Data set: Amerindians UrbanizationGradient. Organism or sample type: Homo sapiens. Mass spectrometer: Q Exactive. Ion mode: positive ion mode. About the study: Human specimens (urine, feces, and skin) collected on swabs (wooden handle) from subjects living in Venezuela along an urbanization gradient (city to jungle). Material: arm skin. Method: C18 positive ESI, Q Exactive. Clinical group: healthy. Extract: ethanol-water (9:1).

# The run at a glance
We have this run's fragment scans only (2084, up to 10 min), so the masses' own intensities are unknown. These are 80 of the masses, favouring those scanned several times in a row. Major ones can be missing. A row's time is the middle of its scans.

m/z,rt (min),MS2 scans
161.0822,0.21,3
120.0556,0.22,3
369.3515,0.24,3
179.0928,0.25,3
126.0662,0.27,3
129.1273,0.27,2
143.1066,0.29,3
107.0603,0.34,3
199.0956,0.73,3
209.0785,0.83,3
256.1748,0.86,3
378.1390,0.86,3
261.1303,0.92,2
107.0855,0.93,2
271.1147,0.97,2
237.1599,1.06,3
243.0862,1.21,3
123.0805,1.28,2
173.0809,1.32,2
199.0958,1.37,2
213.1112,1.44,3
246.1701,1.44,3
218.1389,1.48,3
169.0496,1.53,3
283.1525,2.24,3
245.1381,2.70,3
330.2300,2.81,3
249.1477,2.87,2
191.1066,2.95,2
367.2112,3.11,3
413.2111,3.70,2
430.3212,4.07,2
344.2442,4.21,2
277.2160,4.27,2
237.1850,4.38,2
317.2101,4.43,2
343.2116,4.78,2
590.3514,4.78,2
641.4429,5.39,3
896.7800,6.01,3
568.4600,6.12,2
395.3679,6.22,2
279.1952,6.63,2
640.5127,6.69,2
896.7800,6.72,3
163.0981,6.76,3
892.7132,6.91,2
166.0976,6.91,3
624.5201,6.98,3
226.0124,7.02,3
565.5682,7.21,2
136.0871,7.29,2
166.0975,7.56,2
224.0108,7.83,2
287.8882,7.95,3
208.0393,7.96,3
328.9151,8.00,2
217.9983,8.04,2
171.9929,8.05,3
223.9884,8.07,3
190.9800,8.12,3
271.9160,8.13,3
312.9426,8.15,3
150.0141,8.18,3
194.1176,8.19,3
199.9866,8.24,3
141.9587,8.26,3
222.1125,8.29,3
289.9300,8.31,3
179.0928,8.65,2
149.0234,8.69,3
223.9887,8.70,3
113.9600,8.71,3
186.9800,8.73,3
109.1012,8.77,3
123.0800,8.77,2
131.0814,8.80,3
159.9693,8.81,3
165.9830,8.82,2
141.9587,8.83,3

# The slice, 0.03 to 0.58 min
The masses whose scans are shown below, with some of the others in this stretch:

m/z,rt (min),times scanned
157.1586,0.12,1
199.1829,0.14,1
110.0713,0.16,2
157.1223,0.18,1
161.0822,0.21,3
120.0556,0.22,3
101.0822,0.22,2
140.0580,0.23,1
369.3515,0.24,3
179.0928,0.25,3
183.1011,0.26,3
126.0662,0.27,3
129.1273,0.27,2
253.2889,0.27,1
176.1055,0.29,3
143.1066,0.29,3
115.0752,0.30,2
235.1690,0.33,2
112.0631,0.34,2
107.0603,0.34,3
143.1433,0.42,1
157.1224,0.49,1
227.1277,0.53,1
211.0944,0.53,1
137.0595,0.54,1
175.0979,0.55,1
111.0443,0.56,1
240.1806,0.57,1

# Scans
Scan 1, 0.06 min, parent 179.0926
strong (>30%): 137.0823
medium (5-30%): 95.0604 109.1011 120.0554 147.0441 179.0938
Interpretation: Likely formula C8H10N4O ([M+H]+, ion C8H11N4O+). (p = 0.88).
Fragment ions:
- 95.0604 C5H7N2+ loss of C3H4N2O
- 120.0554 C6H6N3+ loss of C2H5NO
- 137.0823 C6H9N4+ loss of C2H2O
- 179.0938 precursor

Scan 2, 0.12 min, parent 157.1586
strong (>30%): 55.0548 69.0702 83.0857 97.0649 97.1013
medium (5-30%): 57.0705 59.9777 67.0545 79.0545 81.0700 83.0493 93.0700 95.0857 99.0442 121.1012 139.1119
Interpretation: Likely formula C10H20O ([M+H]+, ion C10H21O+). (p = 0.99).
Fragment ions:
- 55.0548 C4H7+
- 57.0705 C4H9+
- 67.0545 C5H7+
- 69.0702 C5H9+ loss of C5H12O
- 81.0700 C6H9+
- 83.0857 C6H11+ loss of C4H10O
- 95.0857 C7H11+
- 97.1013 C7H13+ loss of C3H8O

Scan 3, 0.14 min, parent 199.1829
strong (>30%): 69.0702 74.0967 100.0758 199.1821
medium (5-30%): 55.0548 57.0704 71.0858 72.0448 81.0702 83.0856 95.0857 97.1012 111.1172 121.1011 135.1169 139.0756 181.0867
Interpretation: Low-mass fragments fit 72.0448 C3H6NO+, 57.0704 C4H9+, 55.0548 C4H7+. No confident formula. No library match.

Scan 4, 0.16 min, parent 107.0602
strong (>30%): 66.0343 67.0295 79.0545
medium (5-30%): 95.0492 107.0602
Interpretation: The ion is C6H7N2+.

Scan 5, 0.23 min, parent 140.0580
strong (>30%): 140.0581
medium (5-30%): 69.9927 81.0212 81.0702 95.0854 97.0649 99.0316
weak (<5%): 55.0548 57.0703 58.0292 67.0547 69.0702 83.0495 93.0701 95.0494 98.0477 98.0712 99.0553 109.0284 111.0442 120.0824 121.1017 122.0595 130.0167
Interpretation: Low-mass fragments fit 111.0442 C6H7O2+, 99.0553 C4H7N2O+, 95.0494 C6H7O+, 83.0495 C5H7O+, 67.0547 C5H7+. No confident formula. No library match.

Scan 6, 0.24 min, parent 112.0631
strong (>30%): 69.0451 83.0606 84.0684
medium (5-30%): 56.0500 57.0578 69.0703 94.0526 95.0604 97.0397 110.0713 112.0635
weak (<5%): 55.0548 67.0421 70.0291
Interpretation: Precursor loses CO to 84.0684. Low-mass fragments fit 97.0397 C4H5N2O+, 95.0604 C5H7N2+, 83.0606 C4H7N2+, 69.0451 C3H5N2+, 56.0500 C3H6N+. No confident formula. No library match.

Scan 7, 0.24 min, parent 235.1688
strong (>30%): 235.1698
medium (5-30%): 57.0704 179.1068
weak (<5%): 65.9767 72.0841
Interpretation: Likely formula C15H22O2 ([M+H]+, ion C15H23O2+). (p = 0.88).
Fragment ions:
- 57.0704 C4H9+
- 179.1068 C11H15O2+ loss of C4H8
- 235.1698 precursor
Structure candidates for C15H22O2 [M+H]+, most likely first:
- 3,5-Ditert-butyl-4-hydroxybenzaldehyde, CC(C)(C)c1cc(C=O)cc(C(C)(C)C)c1O (36%)
- 3,5-Di-tert-butylsalicylaldehyde, CC(C)(C)c1cc(C=O)c(O)c(C(C)(C)C)c1 (8%)
- something else (56%)

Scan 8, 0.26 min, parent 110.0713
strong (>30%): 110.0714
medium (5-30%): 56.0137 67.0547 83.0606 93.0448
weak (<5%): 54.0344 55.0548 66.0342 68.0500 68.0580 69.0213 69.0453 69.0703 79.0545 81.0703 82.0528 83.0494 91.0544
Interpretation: Likely formula C5H7N3 ([M+H]+, ion C5H8N3+).

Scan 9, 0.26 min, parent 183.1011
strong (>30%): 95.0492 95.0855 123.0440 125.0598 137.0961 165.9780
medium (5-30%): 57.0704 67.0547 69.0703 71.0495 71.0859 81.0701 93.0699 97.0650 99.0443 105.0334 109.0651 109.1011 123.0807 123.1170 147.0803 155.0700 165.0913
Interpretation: Likely formula C10H14O3 ([M+H]+, ion C10H15O3+). (p = 0.87).
Fragment ions:
- 57.0704 C4H9+
- 67.0547 C5H7+
- 69.0703 C5H9+
- 71.0495 C4H7O+
- 71.0859 C5H11+
- 81.0701 C6H9+
- 93.0699 C7H9+ loss of C3H6O3
- 95.0492 C6H7O+ loss of C4H8O2
- 95.0855 C7H11+ loss of C3H4O3
- 97.0650 C6H9O+ loss of C4H6O2
- 99.0443 C5H7O2+ loss of C5H8O
- 105.0334 C7H5O+
- 109.0651 C7H9O+ loss of C3H6O2
- 109.1011 C8H13+ loss of C2H2O3
- 123.0440 C7H7O2+ loss of C3H8O
- 125.0598 C7H9O2+ loss of C3H6O
- 137.0961 C9H13O+ loss of CH2O2
- 147.0803 C10H11O+ loss of 2 H2O
- 155.0700 C8H11O3+ loss of C2H4
- 165.0913 C10H13O2+ loss of H2O

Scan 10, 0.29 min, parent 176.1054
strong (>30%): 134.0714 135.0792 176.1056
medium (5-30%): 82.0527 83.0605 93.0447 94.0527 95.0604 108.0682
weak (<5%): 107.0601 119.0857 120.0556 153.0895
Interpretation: Low-mass fragments fit 134.0714 C7H8N3+. No confident formula. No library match.

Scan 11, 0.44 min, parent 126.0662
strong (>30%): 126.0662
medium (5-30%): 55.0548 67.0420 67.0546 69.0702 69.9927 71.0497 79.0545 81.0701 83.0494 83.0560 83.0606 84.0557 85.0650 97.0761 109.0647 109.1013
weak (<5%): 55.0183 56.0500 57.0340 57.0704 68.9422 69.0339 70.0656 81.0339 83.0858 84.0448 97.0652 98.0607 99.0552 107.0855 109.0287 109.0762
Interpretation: The ion is C5H8N3O+. A better scan would help confirm this.

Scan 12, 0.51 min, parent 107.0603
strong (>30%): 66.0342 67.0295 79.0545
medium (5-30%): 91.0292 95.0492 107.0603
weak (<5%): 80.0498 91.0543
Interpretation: The ion is C6H7N2+. (p = 1.00).
Fragment ions:
- 66.0342 C4H4N+ loss of C2H3N
- 67.0295 C3H3N2+ loss of C3H4
- 80.0498 C5H6N+ loss of HCN
- 91.0292 C5H3N2+ loss of CH4
- 107.0603 precursor

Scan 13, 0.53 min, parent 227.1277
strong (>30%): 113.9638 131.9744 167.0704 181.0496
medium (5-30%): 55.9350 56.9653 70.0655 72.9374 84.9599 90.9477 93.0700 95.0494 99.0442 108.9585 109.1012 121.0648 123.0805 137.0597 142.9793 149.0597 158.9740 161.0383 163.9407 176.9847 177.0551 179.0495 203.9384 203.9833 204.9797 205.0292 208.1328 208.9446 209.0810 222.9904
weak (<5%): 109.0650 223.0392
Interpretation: The ion is C12H19O4+. A better scan would help confirm this. Much of the strong signal is not assigned to this ion.

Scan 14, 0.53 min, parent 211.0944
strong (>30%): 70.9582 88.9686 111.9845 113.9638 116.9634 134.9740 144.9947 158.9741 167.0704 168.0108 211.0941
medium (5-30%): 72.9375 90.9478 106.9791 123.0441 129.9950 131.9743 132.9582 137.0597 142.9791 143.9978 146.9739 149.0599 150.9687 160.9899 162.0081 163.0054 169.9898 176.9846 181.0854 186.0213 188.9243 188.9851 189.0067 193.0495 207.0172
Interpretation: No confident formula. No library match.

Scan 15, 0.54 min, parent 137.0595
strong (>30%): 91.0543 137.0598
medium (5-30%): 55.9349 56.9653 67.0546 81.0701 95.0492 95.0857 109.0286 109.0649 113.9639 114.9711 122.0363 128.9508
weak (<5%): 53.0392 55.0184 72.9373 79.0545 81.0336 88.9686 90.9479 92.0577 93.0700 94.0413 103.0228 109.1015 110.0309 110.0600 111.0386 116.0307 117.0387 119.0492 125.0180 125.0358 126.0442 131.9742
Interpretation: Likely formula C8H8O2 ([M+H]+, ion C8H9O2+). (p = 0.74).
Fragment ions:
- 53.0392 C4H5+ loss of C4H4O2
- 55.0184 C3H3O+ loss of C5H6O
- 67.0546 C5H7+ loss of C3H2O2
- 79.0545 C6H7+ loss of C2H2O2
- 81.0336 C5H5O+ loss of C3H4O
- 81.0701 C6H9+ loss of C2O2
- 91.0543 C7H7+ loss of CH2O2
- 93.0700 C7H9+ loss of CO2
- 94.0413 C6H6O+•
- 95.0492 C6H7O+ loss of C2H2O
- 109.0286 C6H5O2+ loss of C2H4
- 109.0649 C7H9O+ loss of CO
- 119.0492 C8H7O+ loss of H2O
- 122.0363 C7H6O2+•
- 137.0598 precursor

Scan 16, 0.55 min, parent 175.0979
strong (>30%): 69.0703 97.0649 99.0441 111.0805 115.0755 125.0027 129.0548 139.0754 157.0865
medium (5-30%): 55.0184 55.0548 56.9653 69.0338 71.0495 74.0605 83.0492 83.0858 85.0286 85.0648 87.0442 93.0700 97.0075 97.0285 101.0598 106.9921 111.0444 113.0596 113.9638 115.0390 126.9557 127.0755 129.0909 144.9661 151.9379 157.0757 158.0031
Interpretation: Ion formula probably C9H11N4+. A better scan would help confirm this.

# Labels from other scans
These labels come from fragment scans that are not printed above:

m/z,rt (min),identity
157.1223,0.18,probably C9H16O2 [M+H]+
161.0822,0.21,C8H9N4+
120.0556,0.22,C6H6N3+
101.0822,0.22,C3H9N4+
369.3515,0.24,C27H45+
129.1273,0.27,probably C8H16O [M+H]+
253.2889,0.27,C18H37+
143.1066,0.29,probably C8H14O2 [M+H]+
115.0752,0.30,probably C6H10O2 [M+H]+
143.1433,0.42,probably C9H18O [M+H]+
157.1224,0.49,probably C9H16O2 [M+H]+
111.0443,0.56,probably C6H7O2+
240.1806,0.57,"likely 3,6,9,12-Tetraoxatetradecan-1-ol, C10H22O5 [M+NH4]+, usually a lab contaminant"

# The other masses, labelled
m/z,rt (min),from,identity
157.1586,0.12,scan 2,probably C10H20O [M+H]+
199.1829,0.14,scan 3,unlabelled
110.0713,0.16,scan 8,probably C5H7N3 [M+H]+
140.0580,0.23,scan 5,unlabelled
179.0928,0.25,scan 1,probably C8H10N4O [M+H]+
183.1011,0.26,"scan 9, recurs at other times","probably C10H14O3 [M+H]+ (perhaps background, or a peak's tail)"
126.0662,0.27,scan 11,probably C5H8N3O+
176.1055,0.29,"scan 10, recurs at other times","unlabelled (perhaps background, or a peak's tail)"
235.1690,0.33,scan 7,probably C15H22O2 [M+H]+
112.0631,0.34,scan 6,unlabelled
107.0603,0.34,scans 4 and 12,probably C6H7N2+
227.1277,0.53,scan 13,probably C12H19O4+ (the spectrum may be mixed)
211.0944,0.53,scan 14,unlabelled
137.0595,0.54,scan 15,probably C8H8O2 [M+H]+
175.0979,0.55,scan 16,tentatively C9H11N4+